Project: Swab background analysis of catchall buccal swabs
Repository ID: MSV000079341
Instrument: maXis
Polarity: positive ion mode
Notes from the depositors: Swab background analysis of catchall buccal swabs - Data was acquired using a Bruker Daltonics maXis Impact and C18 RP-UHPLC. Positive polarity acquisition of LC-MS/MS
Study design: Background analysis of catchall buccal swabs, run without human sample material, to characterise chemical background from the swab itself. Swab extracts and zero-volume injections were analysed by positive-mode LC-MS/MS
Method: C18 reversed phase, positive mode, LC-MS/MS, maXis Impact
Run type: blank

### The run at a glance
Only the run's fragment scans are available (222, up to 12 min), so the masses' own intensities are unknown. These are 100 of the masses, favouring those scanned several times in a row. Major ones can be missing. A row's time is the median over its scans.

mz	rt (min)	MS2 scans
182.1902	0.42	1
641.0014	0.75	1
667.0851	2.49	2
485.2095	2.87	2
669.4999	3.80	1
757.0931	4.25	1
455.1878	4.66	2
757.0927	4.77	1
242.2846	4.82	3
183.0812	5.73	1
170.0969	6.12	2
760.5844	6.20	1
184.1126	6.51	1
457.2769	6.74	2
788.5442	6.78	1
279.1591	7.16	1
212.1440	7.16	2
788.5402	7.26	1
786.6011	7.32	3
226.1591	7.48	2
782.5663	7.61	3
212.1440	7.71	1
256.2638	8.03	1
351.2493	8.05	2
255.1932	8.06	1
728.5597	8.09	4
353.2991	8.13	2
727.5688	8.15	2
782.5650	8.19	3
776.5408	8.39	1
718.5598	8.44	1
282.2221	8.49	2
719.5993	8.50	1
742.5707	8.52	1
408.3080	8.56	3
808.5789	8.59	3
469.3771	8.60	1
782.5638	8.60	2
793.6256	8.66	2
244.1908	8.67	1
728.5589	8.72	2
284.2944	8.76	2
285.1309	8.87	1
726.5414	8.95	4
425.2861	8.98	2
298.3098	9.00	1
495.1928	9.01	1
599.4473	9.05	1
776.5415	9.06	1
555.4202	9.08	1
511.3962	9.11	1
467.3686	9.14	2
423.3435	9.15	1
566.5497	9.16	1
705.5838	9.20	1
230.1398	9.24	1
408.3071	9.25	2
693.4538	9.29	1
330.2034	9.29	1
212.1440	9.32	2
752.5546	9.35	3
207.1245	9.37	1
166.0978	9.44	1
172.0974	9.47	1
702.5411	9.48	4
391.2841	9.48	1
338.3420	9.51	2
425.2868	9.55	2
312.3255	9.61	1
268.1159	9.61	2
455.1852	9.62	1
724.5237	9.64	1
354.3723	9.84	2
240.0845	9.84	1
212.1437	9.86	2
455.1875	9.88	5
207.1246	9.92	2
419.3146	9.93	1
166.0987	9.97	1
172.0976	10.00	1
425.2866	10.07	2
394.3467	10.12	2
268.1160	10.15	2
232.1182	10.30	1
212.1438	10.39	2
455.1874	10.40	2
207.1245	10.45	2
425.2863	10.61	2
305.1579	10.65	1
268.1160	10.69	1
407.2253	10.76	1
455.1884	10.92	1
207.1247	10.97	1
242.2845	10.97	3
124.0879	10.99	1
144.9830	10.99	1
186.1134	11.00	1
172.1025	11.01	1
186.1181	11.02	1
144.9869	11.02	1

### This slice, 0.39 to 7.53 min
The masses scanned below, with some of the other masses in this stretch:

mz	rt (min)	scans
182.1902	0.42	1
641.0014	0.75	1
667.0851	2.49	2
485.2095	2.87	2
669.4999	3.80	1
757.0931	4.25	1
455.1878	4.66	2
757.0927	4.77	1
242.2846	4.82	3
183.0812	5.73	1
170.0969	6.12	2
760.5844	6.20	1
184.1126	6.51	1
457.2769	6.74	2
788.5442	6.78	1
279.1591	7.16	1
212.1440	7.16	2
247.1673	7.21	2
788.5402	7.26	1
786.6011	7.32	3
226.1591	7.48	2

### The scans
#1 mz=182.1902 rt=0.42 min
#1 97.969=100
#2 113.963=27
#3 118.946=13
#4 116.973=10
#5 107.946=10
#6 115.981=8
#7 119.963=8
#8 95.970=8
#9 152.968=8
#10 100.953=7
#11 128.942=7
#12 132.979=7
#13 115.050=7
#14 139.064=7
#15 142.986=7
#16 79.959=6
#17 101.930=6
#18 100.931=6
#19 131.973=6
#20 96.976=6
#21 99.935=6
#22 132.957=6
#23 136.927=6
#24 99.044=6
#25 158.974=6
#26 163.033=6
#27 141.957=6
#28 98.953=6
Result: Best ion formula, uncertain: C12H24N+. Some main peaks are unassigned, so the spectrum may be mixed.

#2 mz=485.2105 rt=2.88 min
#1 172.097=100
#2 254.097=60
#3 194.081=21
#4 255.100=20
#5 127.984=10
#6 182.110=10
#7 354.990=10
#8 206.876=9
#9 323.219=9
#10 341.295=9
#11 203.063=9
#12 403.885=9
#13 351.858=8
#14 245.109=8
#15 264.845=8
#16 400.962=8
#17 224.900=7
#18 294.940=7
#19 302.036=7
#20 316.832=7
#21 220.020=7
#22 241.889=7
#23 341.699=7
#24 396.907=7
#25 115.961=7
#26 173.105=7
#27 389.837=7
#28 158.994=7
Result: Best ion formula, uncertain: C20H34N2NaO10+. A better scan would help confirm this.
Fragment ions:
  158.994: C5H3O6+
  172.097: C8H14NO3+
  173.105: C9H14N2Na+
  203.063: C5H12N2NaO5+

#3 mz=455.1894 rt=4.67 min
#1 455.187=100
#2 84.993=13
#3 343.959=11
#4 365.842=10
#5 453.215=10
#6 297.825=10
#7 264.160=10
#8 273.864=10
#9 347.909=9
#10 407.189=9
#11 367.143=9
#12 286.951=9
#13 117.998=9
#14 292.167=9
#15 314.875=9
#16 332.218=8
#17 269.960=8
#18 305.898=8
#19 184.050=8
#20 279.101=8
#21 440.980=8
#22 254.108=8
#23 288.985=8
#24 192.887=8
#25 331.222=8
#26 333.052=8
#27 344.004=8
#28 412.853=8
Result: Composition C20H32NaO10+; not identified further. This ion alone may not settle the call.

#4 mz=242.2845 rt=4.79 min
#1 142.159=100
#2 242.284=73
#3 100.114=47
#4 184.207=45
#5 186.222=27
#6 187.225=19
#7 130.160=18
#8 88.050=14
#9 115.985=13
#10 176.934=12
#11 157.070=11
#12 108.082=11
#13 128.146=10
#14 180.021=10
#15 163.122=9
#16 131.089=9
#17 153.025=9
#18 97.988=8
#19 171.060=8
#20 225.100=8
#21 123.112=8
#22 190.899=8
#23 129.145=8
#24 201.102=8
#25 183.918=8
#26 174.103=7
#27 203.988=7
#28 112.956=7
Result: Composition C16H36N+; not identified further. Likely class: Organonitrogen compounds.
Fragment ions:
  100.114: C6H14N+
  130.160: C8H20N+
  142.159: C9H20N+
  184.207: C12H26N+ (C4H10 lost)
  186.222: C12H28N+ (C4H8 lost)
  242.284: C16H36N+ precursor

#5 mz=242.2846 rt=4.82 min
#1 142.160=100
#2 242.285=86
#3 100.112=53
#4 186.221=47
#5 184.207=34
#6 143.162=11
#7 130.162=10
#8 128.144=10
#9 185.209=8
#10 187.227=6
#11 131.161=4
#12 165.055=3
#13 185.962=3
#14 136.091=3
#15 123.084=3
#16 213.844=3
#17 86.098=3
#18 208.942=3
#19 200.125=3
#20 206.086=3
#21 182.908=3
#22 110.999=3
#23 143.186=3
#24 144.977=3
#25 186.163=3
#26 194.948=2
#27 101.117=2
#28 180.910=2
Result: [M]+ of C16H36N; best candidate, uncertain: Tetrabutylammonium, CCCC[N+](CCCC)(CCCC)CCCC. Likely class: Organonitrogen compounds.
Ranked candidates for C16H36N [M]+:
  Tetrabutylammonium, CCCC[N+](CCCC)(CCCC)CCCC 53%
  none of these 47%
Fragment ions:
  100.112: C6H14N+
  128.144: C8H18N+
  142.160: C9H20N+
  184.207: C12H26N+ (C4H10 lost)
  186.221: C12H28N+ (C4H8 lost)
  242.285: C16H36N+ precursor

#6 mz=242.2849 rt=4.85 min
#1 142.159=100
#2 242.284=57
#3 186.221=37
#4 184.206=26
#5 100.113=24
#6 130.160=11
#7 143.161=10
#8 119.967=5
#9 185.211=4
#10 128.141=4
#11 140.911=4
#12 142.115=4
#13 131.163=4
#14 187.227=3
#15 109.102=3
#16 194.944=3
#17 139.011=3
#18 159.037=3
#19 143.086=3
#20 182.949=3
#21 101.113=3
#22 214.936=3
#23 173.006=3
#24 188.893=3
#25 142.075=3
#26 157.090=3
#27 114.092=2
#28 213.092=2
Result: [M]+ of C16H36N; best candidate, uncertain: Tetrabutylammonium, CCCC[N+](CCCC)(CCCC)CCCC. Likely class: Organonitrogen compounds.
Ranked candidates for C16H36N [M]+:
  Tetrabutylammonium, CCCC[N+](CCCC)(CCCC)CCCC 53%
  none of these 47%
Fragment ions:
  100.113: C6H14N+
  130.160: C8H20N+
  142.159: C9H20N+
  184.206: C12H26N+ (C4H10 lost)
  186.221: C12H28N+ (C4H8 lost)
  242.284: C16H36N+ precursor

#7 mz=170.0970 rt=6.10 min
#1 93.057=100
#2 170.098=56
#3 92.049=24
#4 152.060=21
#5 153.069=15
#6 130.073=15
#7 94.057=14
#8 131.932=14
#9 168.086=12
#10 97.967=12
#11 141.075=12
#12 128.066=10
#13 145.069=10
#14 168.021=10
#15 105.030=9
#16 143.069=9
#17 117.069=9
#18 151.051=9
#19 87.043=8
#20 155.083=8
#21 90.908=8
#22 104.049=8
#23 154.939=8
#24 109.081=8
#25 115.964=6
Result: Best ion formula, uncertain: C12H12N+. A better scan would help confirm this.
Fragment ions:
  92.049: C6H6N+ (C6H6 lost)
  104.049: C7H6N+ (C5H6 lost)
  117.069: C9H9+ (C3H3N lost)
  153.069: C12H9+ (NH3 lost)
  170.098: C12H12N+ precursor

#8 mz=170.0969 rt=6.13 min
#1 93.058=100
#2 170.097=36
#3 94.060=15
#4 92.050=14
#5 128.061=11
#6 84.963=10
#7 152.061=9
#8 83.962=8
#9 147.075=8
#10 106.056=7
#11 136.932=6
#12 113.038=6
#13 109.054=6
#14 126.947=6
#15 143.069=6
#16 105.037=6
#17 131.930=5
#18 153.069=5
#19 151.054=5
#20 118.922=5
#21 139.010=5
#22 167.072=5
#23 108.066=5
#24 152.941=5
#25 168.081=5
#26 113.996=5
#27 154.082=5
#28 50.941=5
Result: Best ion formula, uncertain: C12H12N+. Likely class: Benzene and substituted derivatives.
Fragment ions:
  92.050: C6H6N+ (C6H6 lost)
  113.038: C9H5+ (C3H7N lost)
  153.069: C12H9+ (NH3 lost)
  170.097: C12H12N+ precursor

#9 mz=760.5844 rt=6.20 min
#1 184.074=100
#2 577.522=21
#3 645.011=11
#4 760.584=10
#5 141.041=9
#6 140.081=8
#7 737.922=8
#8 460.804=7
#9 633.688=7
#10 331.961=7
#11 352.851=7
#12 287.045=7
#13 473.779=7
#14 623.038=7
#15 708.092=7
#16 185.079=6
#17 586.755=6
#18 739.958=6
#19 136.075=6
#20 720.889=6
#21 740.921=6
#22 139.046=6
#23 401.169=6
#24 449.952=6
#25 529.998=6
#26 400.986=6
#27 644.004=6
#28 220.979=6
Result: PC 34:1, C42H82NO8P, [M+H]+; phosphatidylcholine by its class-specific fragments.
Fragment ions:
  136.075: C8H10NO+
  577.522: C37H69O4+
  760.584: C42H83NO8P+ precursor

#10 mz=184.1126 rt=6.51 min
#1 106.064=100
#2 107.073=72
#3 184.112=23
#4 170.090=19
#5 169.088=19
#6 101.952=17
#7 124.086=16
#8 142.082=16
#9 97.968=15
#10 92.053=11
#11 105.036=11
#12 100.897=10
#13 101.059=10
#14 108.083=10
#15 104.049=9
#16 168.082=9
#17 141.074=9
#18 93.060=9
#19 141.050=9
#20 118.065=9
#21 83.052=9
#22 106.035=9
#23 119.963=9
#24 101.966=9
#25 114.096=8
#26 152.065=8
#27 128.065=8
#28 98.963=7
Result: C13H14N+; most likely C13H13N as [M+H]+. No structure assigned.
Ranked candidates:
  3-Methyl-N-phenylaniline, Cc1cccc(Nc2ccccc2)c1 as [M+H]+ 18%
  4-methyl-N-phenylaniline, Cc1ccc(Nc2ccccc2)cc1 as [M+H]+ 16%
  2,4-dimethyl-1-phenylpyridin-1-ium, Cc1cc[n+](-c2ccccc2)c(C)c1 as [M]+ 15%
  none of these 51%
Fragment ions:
  104.049: C7H6N+ (C6H8 lost)
  106.064: C7H8N+ (C6H6 lost)
  108.083: C7H10N+ (C6H4 lost)
  118.065: C8H8N+ (C5H6 lost)
  168.082: C12H10N+ (CH4 lost)
  184.112: C13H14N+ precursor

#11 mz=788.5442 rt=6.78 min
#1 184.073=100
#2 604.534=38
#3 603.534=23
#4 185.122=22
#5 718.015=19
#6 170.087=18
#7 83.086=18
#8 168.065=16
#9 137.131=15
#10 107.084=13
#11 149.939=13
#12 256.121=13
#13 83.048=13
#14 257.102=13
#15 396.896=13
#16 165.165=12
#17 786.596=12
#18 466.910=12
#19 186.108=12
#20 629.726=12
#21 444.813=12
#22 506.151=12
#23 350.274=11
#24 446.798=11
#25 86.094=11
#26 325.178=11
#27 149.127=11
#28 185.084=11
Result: Likely the lipid PS 36:2 (C42H78NO10P, [M+H]+).
Fragment ions:
  83.048: C5H7O+
  83.086: C6H11+
  107.084: C8H11+
  137.131: C10H17+
  165.165: C12H21+
  168.065: C8H10NO3+
  184.073: C5H15NO4P+
  257.102: C12H17O6+
  604.534: C38H70NO4+

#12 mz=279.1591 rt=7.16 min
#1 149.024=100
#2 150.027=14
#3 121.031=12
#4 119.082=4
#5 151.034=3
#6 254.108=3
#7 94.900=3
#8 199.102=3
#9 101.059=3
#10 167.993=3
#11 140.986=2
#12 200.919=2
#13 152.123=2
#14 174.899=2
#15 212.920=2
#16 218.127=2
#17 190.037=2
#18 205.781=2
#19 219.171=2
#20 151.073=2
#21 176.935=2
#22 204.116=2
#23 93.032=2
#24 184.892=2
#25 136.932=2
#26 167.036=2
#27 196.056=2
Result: C16H23O4+; most likely C16H22O4 as [M+H]+. No structure assigned. Likely class: Benzene and substituted derivatives.
Ranked candidates for C16H22O4 [M+H]+:
  Diisobutyl phthalate, CC(C)COC(=O)c1ccccc1C(=O)OCC(C)C 10%
  Octyl hydrogen phthalate, CCCCCCCCOC(=O)c1ccccc1C(=O)O 8%
  Dibutyl phthalate, CCCCOC(=O)c1ccccc1C(=O)OCCCC 7%
  none of these 75%
Fragment ions:
  149.024: C8H5O3+

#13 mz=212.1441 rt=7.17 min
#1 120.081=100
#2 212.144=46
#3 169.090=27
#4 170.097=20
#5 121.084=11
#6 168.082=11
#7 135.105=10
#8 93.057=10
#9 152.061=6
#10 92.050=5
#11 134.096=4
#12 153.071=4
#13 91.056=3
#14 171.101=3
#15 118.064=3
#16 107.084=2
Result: [M+H]+ of C15H17N; best candidate, uncertain: N-phenyl-4-propan-2-ylaniline, CC(C)c1ccc(Nc2ccccc2)cc1. Likely class: Benzene and substituted derivatives.
Ranked candidates for C15H17N [M+H]+:
  N-phenyl-4-propan-2-ylaniline, CC(C)c1ccc(Nc2ccccc2)cc1 67%
  none of these 33%
Fragment ions:
  92.050: C6H6N+
  120.081: C8H10N+ (C7H8 lost)
  168.082: C12H10N+ (C3H8 lost)
  170.097: C12H12N+ (C3H6 lost)
  212.144: C15H18N+ precursor

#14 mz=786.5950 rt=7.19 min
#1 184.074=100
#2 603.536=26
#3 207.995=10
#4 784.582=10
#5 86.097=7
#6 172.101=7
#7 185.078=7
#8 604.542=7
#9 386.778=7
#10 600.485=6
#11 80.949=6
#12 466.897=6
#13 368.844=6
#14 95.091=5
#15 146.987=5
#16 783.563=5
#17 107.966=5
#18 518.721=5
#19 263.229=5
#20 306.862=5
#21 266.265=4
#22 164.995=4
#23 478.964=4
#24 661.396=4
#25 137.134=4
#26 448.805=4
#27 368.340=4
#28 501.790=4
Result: Best ion formula, uncertain: C44H85NO8P+. Likely class: Glycerophospholipids.
Fragment ions:
  86.097: C5H12N+
  137.134: C10H17+
  164.995: C4H6O5P+
  184.074: C5H15NO4P+
  603.536: C39H71O4+

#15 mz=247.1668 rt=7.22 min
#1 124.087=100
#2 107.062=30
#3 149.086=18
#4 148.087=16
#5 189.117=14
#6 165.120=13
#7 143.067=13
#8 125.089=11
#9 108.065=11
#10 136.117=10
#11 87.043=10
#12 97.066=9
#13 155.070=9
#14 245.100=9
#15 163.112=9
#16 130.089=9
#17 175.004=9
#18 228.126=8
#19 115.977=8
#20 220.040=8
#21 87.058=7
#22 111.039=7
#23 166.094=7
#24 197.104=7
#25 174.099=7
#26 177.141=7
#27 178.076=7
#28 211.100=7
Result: Best ion formula, uncertain: C12H19N6+. A better scan would help confirm this.
Fragment ions:
  107.062: C6H7N2+
  124.087: C6H10N3+
  148.087: C8H10N3+ (C4H9N3 lost)

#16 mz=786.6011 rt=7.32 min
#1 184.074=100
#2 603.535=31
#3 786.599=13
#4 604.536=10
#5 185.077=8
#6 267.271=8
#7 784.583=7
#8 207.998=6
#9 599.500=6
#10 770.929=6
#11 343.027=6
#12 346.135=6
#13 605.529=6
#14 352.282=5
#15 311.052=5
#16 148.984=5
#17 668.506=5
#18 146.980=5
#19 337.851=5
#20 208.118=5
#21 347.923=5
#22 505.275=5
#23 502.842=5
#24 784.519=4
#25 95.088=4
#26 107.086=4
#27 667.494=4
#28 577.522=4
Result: Best ion formula, uncertain: C44H85NO8P+. Likely class: Glycerophospholipids.
Fragment ions:
  107.086: C8H11+
  208.118: C8H18NO5+
  267.271: C18H35O+
  352.282: C21H38NO3+
  577.522: C37H69O4+
  603.535: C39H71O4+
  786.599: C44H85NO8P+ precursor

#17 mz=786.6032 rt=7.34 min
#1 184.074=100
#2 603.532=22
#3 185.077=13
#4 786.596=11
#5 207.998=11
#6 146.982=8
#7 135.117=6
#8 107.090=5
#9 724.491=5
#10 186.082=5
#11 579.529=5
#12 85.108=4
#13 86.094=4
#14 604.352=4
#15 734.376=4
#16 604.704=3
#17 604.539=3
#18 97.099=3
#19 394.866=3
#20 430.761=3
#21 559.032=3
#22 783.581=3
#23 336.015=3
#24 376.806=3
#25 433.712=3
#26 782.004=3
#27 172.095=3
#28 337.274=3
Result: Composition C44H85NO8P+; not identified further. Likely class: Glycerophospholipids.
Fragment ions:
  135.117: C10H15+
  786.596: C44H85NO8P+ precursor

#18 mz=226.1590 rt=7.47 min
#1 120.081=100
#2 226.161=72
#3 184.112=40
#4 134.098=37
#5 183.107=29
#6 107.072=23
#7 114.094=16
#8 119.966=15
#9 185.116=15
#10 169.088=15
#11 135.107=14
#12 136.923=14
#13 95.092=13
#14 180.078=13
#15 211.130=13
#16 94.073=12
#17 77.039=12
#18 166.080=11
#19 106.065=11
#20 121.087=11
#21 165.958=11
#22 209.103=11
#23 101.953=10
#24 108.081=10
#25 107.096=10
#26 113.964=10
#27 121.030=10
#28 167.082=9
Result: Best ion formula, uncertain: C16H20N+.
Fragment ions:
  77.039: C6H5+
  106.065: C7H8N+
  108.081: C7H10N+
  120.081: C8H10N+
  134.098: C9H12N+ (C7H8 lost)
  184.112: C13H14N+ (C3H6 lost)
  226.161: C16H20N+ precursor

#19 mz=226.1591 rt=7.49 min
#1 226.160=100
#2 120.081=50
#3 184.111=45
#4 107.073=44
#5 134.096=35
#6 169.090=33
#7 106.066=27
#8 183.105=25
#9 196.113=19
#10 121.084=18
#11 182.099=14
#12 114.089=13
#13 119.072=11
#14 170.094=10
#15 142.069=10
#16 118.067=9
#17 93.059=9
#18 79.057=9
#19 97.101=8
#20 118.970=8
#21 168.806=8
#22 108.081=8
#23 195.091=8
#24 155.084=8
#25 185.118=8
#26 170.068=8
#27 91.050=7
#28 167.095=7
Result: Composition C16H20N+; not identified further.
Fragment ions:
  97.101: C7H13+
  106.066: C7H8N+
  108.081: C7H10N+
  118.067: C8H8N+
  120.081: C8H10N+
  134.096: C9H12N+ (C7H8 lost)
  155.084: C12H11+ (C4H9N lost)
  184.111: C13H14N+ (C3H6 lost)
  196.113: C14H14N+ (C2H6 lost)
  226.160: C16H20N+ precursor

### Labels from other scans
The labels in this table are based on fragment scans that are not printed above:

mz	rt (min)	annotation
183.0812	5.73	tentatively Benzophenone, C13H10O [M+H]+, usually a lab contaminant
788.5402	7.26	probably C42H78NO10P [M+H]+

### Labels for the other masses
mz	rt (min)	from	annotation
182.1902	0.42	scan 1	tentatively C12H24N+ (the spectrum may be mixed)
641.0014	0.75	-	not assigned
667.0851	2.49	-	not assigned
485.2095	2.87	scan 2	tentatively C20H34N2NaO10+
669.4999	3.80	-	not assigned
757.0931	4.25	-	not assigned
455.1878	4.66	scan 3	probably C20H32NaO10+
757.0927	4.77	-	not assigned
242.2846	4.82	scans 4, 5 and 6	tentatively Tetrabutylammonium, C16H36N [M]+, usually a lab contaminant
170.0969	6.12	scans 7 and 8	tentatively C12H12N+
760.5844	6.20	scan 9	PC 34:1, C42H82NO8P [M+H]+
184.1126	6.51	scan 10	probably C13H13N [M+H]+
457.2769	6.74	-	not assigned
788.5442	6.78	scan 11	likely PS 36:2, C42H78NO10P [M+H]+
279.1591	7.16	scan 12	probably C16H22O4 [M+H]+
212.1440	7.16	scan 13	tentatively N-phenyl-4-propan-2-ylaniline, C15H17N [M+H]+, usually a lab contaminant
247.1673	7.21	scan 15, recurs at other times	tentatively C12H19N6+ (perhaps background, or a peak's tail)
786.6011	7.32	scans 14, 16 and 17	tentatively C44H85NO8P+
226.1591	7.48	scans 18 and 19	tentatively C16H20N+